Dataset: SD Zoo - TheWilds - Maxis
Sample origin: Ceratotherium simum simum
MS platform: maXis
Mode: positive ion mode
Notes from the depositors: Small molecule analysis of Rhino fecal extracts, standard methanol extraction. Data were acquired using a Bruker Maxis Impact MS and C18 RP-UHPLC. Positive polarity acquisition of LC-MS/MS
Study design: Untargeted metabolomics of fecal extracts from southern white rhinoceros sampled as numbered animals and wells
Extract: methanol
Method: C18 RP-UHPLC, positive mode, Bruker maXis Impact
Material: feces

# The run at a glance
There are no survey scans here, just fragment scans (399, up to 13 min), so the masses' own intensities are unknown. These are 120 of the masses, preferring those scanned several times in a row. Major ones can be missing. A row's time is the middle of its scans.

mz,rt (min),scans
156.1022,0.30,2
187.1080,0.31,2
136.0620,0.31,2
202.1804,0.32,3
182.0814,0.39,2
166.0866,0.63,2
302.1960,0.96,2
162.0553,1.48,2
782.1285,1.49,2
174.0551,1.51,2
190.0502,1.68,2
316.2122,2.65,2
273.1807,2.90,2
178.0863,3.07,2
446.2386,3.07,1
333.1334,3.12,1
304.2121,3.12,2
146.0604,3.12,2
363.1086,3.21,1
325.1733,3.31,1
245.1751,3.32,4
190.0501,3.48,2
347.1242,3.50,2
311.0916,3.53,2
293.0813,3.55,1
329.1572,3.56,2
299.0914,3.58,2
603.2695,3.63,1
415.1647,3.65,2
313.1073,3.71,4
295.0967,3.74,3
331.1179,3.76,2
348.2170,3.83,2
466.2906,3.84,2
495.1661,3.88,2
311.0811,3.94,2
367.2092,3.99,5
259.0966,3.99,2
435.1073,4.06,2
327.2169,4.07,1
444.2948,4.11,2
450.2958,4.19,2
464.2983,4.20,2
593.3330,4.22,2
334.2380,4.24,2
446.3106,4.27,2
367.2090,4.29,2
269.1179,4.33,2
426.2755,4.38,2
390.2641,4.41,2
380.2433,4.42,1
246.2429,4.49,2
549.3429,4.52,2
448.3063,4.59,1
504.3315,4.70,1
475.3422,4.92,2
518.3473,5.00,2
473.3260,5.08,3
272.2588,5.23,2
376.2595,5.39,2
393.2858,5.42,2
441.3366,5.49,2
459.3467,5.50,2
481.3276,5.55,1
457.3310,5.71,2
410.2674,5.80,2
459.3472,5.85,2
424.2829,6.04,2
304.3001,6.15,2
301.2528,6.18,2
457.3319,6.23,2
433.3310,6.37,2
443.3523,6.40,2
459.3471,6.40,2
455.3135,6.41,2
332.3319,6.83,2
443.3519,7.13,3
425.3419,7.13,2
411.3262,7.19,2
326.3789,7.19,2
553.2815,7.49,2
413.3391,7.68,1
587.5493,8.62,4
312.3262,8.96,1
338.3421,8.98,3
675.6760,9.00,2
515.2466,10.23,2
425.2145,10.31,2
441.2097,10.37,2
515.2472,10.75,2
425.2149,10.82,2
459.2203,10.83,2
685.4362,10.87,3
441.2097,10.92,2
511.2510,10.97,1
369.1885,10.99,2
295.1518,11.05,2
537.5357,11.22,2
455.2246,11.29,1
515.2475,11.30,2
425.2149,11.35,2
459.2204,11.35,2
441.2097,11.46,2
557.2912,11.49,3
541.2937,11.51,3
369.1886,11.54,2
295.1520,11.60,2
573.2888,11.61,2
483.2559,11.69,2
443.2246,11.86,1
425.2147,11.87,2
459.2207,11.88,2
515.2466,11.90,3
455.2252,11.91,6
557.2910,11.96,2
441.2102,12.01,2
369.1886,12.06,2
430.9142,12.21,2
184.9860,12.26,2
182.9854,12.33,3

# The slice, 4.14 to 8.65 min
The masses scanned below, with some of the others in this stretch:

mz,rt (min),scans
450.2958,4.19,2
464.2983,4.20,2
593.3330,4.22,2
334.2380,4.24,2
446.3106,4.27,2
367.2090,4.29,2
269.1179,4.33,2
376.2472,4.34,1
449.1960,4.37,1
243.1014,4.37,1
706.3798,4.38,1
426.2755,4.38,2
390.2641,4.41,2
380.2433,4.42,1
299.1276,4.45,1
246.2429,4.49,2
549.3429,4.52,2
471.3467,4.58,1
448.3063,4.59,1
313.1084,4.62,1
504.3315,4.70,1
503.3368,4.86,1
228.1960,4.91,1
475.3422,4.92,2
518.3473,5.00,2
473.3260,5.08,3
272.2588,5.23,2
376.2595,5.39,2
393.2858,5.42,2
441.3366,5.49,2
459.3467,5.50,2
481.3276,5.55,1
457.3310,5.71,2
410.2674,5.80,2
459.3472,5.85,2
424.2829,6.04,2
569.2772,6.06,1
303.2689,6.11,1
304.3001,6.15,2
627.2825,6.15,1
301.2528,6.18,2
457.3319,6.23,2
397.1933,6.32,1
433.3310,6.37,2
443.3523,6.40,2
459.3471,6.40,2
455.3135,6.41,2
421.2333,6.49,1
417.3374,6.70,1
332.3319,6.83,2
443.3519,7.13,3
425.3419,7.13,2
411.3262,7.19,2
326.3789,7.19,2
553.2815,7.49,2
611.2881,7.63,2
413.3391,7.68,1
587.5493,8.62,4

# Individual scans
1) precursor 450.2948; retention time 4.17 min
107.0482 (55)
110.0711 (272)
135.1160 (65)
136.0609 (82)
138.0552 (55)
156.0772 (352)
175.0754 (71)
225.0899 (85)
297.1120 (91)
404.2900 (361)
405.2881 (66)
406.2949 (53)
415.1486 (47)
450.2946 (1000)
Tentative composition C24H40N3O5+. A better scan would help confirm this. Confidence 0.85.
Assigned peaks:
110.0711: C5H8N3+
135.1160: C10H15+
136.0609: C4H10NO4+
138.0552: C7H8NO2+
156.0772: C6H10N3O2+
175.0754: C11H11O2+
404.2900: C23H38N3O3+ (loss of CH2O2)
450.2946: C24H40N3O5+ (precursor)

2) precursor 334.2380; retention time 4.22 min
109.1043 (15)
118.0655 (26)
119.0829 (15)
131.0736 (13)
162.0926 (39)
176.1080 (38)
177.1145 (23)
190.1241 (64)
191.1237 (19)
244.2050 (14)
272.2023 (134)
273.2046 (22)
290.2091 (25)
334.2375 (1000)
Likely formula C20H31NO3 ([M+H]+, ion C20H32NO3+). Confidence 0.82.
Assigned peaks:
118.0655: C8H8N+
162.0926: C10H12NO+
176.1080: C11H14NO+
190.1241: C12H16NO+
244.2050: C17H26N+ (loss of C3H6O3)
272.2023: C18H26NO+ (loss of C2H6O2)
334.2375: C20H32NO3+ (precursor)
Candidates for C20H31NO3 [M+H]+, with the chance of each:
CC12CCC3(OCCO3)C(C)(C)C1CCC1(C(N)=O)CCCC=C12 0.06
CC12CCC3(OCCO3)C(C)(C)C1CCC1(C=NO)CCCC=C12 0.05
not listed 0.89

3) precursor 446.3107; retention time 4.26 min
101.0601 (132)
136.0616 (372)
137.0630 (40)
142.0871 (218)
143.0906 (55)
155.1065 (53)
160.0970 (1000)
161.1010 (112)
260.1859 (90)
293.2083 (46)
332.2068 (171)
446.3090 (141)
Tentative composition C23H44NO7+. Confidence 0.54.
Assigned peaks:
101.0601: C5H9O2+
136.0616: C4H10NO4+
142.0871: C7H12NO2+
155.1065: C9H15O2+
160.0970: C7H14NO3+
260.1859: C13H26NO4+
332.2068: C16H30NO6+
446.3090: C23H44NO7+ (precursor)
Candidates for C23H43NO7 [M+H]+, with the chance of each:
CCC1CCC(C)C(OC2C(C)CC(C)C(OC3OCC(C)(O)C(NC)C3O)C2O)O1 0.33
not listed 0.67

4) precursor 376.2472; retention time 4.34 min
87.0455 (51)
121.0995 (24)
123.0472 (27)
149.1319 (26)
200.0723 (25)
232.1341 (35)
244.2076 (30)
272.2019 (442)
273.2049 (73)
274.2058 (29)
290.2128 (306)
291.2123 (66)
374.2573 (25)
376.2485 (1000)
Tentative composition C22H34NO4+. Confidence 0.60.
Assigned peaks:
149.1319: C11H17+
200.0723: C12H10NO2+
232.1341: C14H18NO2+
244.2076: C17H26N+
272.2019: C18H26NO+
290.2128: C18H28NO2+ (loss of C4H6O2)
376.2485: C22H34NO4+ (precursor)

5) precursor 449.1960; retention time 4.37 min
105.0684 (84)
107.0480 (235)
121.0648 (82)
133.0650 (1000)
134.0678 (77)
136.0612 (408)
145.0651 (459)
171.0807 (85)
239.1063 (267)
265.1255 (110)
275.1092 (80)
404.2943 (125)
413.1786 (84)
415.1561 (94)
Likely formula C27H28O6 ([M+H]+, ion C27H29O6+). Confidence 0.82.
Assigned peaks:
121.0648: C8H9O+
133.0650: C9H9O+
145.0651: C10H9O+
171.0807: C12H11O+
239.1063: C16H15O2+
415.1561: C26H23O5+

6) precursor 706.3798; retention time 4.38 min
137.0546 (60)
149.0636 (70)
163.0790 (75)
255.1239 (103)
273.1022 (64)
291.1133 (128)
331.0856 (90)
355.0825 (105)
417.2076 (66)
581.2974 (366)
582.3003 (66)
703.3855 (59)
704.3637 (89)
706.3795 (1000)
Tentative composition C36H53N5NaO8+. A better scan would help confirm this. Confidence 0.67.
Assigned peaks:
417.2076: C27H29O4+
706.3795: C36H53N5NaO8+ (precursor)

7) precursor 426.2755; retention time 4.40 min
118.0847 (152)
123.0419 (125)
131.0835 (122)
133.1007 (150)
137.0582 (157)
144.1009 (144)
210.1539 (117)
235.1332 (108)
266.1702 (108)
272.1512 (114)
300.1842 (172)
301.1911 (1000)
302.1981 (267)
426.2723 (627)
Not annotated.

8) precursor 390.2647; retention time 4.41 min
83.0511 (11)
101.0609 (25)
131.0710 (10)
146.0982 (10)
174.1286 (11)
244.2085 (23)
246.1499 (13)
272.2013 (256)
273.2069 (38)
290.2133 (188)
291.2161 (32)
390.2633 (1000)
Likely formula C23H35NO4 ([M+H]+, ion C23H36NO4+). Confidence 0.78.
Assigned peaks:
101.0609: C5H9O2+
131.0710: C6H11O3+
174.1286: C12H16N+
246.1499: C15H20NO2+
272.2013: C18H26NO+
290.2133: C18H28NO2+
390.2633: C23H36NO4+ (precursor)

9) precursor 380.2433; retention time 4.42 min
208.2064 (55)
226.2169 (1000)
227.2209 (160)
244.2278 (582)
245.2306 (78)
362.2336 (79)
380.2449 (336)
Likely formula C21H33NO5 ([M+H]+, ion C21H34NO5+). Confidence 0.72.
Assigned peaks:
208.2064: C14H26N+
226.2169: C14H28NO+
244.2278: C14H30NO2+
362.2336: C21H32NO4+ (loss of H2O)
380.2449: C21H34NO5+ (precursor)

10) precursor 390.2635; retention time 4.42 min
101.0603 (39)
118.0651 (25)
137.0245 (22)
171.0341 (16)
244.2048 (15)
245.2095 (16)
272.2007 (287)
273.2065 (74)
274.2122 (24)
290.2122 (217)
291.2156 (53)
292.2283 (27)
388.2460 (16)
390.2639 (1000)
Likely formula C23H35NO4 ([M+H]+, ion C23H36NO4+). Confidence 0.78.
Assigned peaks:
101.0603: C5H9O2+
118.0651: C8H8N+
137.0245: C7H5O3+
244.2048: C17H26N+
272.2007: C18H26NO+
290.2122: C18H28NO2+
292.2283: C18H30NO2+ (loss of C5H6O2)
390.2639: C23H36NO4+ (precursor)

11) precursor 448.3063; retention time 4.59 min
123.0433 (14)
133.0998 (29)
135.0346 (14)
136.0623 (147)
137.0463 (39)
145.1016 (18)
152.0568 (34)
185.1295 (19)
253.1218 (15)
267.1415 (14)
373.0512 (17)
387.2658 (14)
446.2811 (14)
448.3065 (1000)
Tentative composition C26H42NO5+. A better scan would help confirm this.

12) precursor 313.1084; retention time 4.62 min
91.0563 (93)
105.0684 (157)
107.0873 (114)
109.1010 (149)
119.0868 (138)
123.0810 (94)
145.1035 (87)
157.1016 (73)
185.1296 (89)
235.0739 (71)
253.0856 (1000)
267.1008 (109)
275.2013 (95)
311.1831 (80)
Likely formula C18H16O5 ([M+H]+, ion C18H17O5+). Confidence 0.75.
Assigned peaks:
119.0868: C9H11+
123.0810: C8H11O+
157.1016: C12H13+
253.0856: C16H13O3+ (loss of C2H4O2)
267.1008: C17H15O3+ (loss of CH2O2)

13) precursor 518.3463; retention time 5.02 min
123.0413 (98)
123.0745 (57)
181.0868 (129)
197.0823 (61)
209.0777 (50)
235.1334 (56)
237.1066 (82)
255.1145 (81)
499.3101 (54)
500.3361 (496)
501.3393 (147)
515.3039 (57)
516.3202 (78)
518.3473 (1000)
Tentative composition C30H48NO6+. A better scan would help confirm this. Confidence 0.88.
Assigned peaks:
181.0868: C10H13O3+
197.0823: C10H13O4+
235.1334: C14H19O3+
500.3361: C30H46NO5+ (loss of H2O)
518.3473: C30H48NO6+ (precursor)

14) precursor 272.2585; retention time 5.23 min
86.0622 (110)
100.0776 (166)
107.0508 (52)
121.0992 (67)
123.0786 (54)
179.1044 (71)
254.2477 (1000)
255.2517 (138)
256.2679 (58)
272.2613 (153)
Tentative composition C16H34NO2+. Another ion of the same compound would help confirm this. Confidence 0.82.
Assigned peaks:
254.2477: C16H32NO+ (loss of H2O)
272.2613: C16H34NO2+ (precursor)

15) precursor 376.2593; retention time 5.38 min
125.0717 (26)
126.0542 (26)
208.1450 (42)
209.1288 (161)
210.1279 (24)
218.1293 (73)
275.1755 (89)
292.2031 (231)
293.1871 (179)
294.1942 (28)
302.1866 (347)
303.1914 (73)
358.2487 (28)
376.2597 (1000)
Likely CC(C)(C)C(=O)Nc1cc(NC(=O)C(C)(C)C)cc(NC(=O)C(C)(C)C)c1 (C21H33N3O3, [M+H]+). Confidence 0.70.
Assigned peaks:
125.0717: C6H9N2O+
126.0542: C6H8NO2+
208.1450: C11H18N3O+
209.1288: C11H17N2O2+
218.1293: C12H16N3O+
275.1755: C16H23N2O2+ (piece *c1cc(NC(=O)C(C)(C)C)cc(NC(=O)C(C)(C)C)c1)
292.2031: C16H26N3O2+ (piece *Nc1cc(NC(=O)C(C)(C)C)cc(NC(=O)C(C)(C)C)c1)
293.1871: C16H25N2O3+ (loss of C5H9N)
302.1866: C17H24N3O2+ (loss of C4H10O)
358.2487: C21H32N3O2+ (loss of H2O)
376.2597: C21H34N3O3+ (precursor)
Candidates for C21H33N3O3 [M+H]+, with the chance of each:
CC(C)(C)C(=O)Nc1cc(NC(=O)C(C)(C)C)cc(NC(=O)C(C)(C)C)c1 0.70
not listed 0.30

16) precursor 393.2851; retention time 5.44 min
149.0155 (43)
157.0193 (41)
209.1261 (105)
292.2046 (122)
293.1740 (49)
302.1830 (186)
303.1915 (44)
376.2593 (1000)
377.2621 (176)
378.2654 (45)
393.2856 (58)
Elutes with scan 15, and the two masses fit one molecule, C21H33N3O3, as [M+H]+ there and [M+NH4]+ here. Tentatively CC(C)(C)C(=O)Nc1cc(NC(=O)C(C)(C)C)cc(NC(=O)C(C)(C)C)c1 (C21H33N3O3, [M+NH4]+). Confidence 0.65. Likely class: Benzene and substituted derivatives.
Assigned peaks:
376.2593: C21H34N3O3+ (loss of NH3)
393.2856: C21H37N4O3+ (precursor)
Candidates for C21H33N3O3 [M+NH4]+, with the chance of each:
CC(C)(C)C(=O)Nc1cc(NC(=O)C(C)(C)C)cc(NC(=O)C(C)(C)C)c1 0.65
N-[3,5-bis(2-methylbutanoylamino)phenyl]-2-methylbutanamide, CCC(C)C(=O)Nc1cc(NC(=O)C(C)CC)cc(NC(=O)C(C)CC)c1 0.05
not listed 0.30

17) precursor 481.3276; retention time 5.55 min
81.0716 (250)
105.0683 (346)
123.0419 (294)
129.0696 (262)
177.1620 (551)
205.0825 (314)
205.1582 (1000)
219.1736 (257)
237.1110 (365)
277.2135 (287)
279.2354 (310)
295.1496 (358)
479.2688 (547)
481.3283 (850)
Likely formula C29H46O4 ([M+Na]+, ion C29H46NaO4+). Another ion of the same compound would help confirm this. Confidence 0.86.
Assigned peaks:
129.0696: C10H9+
205.0825: C10H14NaO3+
205.1582: C14H21O+
277.2135: C16H30NaO2+
481.3283: C29H46NaO4+ (precursor)

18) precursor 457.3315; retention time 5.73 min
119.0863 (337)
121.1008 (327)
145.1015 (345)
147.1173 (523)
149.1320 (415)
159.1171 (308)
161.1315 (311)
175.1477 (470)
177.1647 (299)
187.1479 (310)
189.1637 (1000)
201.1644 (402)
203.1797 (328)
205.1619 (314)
Likely formula C29H44O4 ([M+H]+, ion C29H45O4+). Confidence 0.71.
Assigned peaks:
119.0863: C9H11+
121.1008: C9H13+
145.1015: C11H13+
147.1173: C11H15+
149.1320: C11H17+
159.1171: C12H15+
161.1315: C12H17+
175.1477: C13H19+
177.1647: C13H21+
187.1479: C14H19+
189.1637: C14H21+
201.1644: C15H21+
203.1797: C15H23+
Candidates for C29H44O4 [M+H]+, with the chance of each:
30-Norhederagenin, C=C1CCC2(C(=O)O)CCC3(C)C(=CCC4C5(C)CCC(O)C(C)(CO)C5CCC43C)C2C1 0.10
not listed 0.90

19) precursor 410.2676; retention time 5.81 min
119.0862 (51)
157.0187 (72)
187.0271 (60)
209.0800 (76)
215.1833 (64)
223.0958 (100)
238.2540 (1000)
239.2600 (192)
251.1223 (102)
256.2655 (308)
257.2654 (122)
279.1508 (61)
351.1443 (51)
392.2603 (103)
Likely formula C19H40NO6P ([M+H]+, ion C19H41NO6P+). Confidence 0.77.
Assigned peaks:
119.0862: C9H11+
238.2540: C16H32N+
256.2655: C16H34NO+

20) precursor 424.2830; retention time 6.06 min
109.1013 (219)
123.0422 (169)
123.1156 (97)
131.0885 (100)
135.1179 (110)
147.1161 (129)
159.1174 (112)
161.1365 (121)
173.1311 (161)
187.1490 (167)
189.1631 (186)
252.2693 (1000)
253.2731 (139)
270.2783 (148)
Tentative composition C20H43NO6P+. A better scan would help confirm this. Confidence 0.75.
Assigned peaks:
109.1013: C8H13+
135.1179: C10H15+
147.1161: C11H15+
159.1174: C12H15+
187.1490: C14H19+
189.1631: C14H21+
252.2693: C17H34N+
270.2783: C17H36NO+

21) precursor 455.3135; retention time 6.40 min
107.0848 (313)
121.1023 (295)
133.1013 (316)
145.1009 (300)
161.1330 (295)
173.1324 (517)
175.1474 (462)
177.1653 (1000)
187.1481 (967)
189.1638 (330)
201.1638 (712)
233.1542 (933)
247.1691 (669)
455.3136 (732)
Tentative composition C27H44NaO4+. A better scan would help confirm this. Confidence 0.62.
Assigned peaks:
107.0848: C8H11+
121.1023: C9H13+
133.1013: C10H13+
145.1009: C11H13+
161.1330: C12H17+
173.1324: C13H17+
175.1474: C13H19+
177.1653: C13H21+
187.1481: C14H19+
189.1638: C14H21+
201.1638: C15H21+
233.1542: C15H21O2+
455.3136: C27H44NaO4+ (precursor)
Candidates for C27H44O4 [M+Na]+, with the chance of each:
Calcitetrol, C=C1C(=CC=C2CCCC3(C)C2CCC3C(C)CCC(O)C(C)(C)O)CC(O)CC1O 0.12
not listed 0.88

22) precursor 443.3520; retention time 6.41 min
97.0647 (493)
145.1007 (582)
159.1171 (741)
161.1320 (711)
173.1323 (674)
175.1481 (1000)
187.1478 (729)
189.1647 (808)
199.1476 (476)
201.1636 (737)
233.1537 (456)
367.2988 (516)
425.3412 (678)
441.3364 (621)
Tentative composition C29H47O3+. Confidence 0.83.
Assigned peaks:
97.0647: C6H9O+
145.1007: C11H13+
159.1171: C12H15+
161.1320: C12H17+
173.1323: C13H17+
175.1481: C13H19+
187.1478: C14H19+
189.1647: C14H21+
199.1476: C15H19+
201.1636: C15H21+
233.1537: C15H21O2+
367.2988: C26H39O+ (loss of C3H8O2)
425.3412: C29H45O2+ (loss of H2O)

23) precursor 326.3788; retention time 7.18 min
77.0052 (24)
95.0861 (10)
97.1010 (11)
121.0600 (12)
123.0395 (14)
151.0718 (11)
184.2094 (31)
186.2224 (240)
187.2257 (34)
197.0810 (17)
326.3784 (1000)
[M]+ of C22H48N; a weak lead is Didecyl-dimethylammonium, CCCCCCCCCC[N+](C)(C)CCCCCCCCCC or something close to it. Confidence 0.53. Likely class: Organonitrogen compounds. A better scan would help confirm this.
Assigned peaks:
97.1010: C7H13+
186.2224: C12H28N+
326.3784: C22H48N+ (precursor)
Candidates for C22H48N [M]+, with the chance of each:
Didecyl-dimethylammonium, CCCCCCCCCC[N+](C)(C)CCCCCCCCCC 0.27
not listed 0.73

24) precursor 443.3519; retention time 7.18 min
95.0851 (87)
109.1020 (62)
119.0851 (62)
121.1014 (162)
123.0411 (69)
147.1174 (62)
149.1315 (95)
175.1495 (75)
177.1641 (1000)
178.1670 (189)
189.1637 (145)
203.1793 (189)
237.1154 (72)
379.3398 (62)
Likely formula C29H46O3 ([M+H]+, ion C29H47O3+). Confidence 0.85.
Assigned peaks:
95.0851: C7H11+
109.1020: C8H13+
119.0851: C9H11+
121.1014: C9H13+
147.1174: C11H15+
149.1315: C11H17+
175.1495: C13H19+
177.1641: C13H21+
189.1637: C14H21+
203.1793: C15H23+

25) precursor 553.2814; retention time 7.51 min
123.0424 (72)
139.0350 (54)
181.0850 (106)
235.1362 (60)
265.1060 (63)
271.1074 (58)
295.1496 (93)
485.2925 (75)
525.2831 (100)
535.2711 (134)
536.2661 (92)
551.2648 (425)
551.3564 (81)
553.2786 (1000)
Tentative composition C30H42NaO8+. A better scan would help confirm this.

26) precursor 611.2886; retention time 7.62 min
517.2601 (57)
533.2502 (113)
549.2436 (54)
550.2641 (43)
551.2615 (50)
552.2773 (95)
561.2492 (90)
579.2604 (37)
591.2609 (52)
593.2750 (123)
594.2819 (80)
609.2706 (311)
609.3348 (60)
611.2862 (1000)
Likely formula C35H38N4O6 ([M+H]+, ion C35H39N4O6+).

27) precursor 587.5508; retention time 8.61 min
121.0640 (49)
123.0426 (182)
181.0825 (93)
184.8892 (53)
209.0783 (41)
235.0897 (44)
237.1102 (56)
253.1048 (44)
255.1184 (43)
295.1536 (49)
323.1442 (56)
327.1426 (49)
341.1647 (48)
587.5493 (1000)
Tentative composition C36H72N2NaO2+. Another ion of the same compound would help confirm this.

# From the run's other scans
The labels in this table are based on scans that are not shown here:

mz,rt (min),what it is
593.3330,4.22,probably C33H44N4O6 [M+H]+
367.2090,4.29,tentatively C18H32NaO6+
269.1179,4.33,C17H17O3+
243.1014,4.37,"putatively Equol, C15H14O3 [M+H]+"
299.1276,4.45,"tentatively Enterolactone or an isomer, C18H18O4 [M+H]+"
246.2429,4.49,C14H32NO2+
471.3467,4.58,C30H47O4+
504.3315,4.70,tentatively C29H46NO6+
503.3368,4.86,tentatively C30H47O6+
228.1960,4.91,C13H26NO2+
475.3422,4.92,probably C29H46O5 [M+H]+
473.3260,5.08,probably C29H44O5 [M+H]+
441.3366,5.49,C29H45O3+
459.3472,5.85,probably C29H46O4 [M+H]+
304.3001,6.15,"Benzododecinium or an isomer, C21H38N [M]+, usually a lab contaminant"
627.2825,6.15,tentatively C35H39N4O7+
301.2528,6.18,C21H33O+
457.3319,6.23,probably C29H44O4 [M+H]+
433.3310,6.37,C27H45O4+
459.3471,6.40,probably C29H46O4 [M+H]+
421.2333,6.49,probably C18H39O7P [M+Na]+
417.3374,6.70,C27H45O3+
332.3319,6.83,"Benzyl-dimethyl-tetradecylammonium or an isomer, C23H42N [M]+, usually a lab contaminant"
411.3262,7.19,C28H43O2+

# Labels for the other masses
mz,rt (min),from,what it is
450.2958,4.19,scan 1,tentatively C24H40N3O5+
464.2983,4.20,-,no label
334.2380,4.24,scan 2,probably C20H31NO3 [M+H]+
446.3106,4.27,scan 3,tentatively C23H44NO7+
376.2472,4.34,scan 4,tentatively C22H34NO4+
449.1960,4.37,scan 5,probably C27H28O6 [M+H]+
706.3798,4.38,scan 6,tentatively C36H53N5NaO8+
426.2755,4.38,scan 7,no label
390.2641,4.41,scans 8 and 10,probably C23H35NO4 [M+H]+
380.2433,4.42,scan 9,probably C21H33NO5 [M+H]+
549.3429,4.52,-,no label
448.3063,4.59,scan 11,tentatively C26H42NO5+
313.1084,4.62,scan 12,probably C18H16O5 [M+H]+
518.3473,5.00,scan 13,tentatively C30H48NO6+
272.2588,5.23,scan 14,tentatively C16H34NO2+
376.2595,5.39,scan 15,"likely CC(C)(C)C(=O)Nc1cc(NC(=O)C(C)(C)C)cc(NC(=O)C(C)(C)C)c1, C21H33N3O3 [M+H]+, usually a lab contaminant"
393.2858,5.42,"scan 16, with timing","probably [M+NH4]+ of the molecule that gives 376.2595 (C21H33N3O3), usually a lab contaminant"
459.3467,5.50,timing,probably [M+H]+ of the molecule that gives 481.3276 (C29H46O4)
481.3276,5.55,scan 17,probably C29H46O4 [M+Na]+
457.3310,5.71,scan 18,probably C29H44O4 [M+H]+
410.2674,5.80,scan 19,probably C19H40NO6P [M+H]+
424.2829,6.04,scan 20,tentatively C20H43NO6P+
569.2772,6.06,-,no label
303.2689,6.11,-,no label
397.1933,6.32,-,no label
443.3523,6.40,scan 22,tentatively C29H47O3+
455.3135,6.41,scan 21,tentatively C27H44NaO4+
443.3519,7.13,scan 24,probably C29H46O3 [M+H]+
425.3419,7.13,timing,probably [M+H-H2O]+ of the molecule that gives 443.3519 (C29H46O3)
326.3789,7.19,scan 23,"tentatively Didecyl-dimethylammonium or an isomer, C22H48N [M]+, usually a lab contaminant"
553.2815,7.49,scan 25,tentatively C30H42NaO8+
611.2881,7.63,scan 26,probably C35H38N4O6 [M+H]+
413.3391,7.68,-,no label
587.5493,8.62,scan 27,tentatively C36H72N2NaO2+

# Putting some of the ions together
- At 5.39 min, 2 masses probably come from one molecule, likely CC(C)(C)C(=O)Nc1cc(NC(=O)C(C)(C)C)cc(NC(=O)C(C)(C)C)c1 (C21H33N3O3), usually a lab contaminant: 376.2595 [M+H]+ and 393.2858 [M+NH4]+.
- At 5.55 min, 2 masses probably come from one molecule, C29H46O4: 481.3276 [M+Na]+ and 459.3467 [M+H]+.
- At 7.13 min, 2 masses probably come from one molecule, C29H46O3: 443.3519 [M+H]+ and 425.3419 [M+H-H2O]+.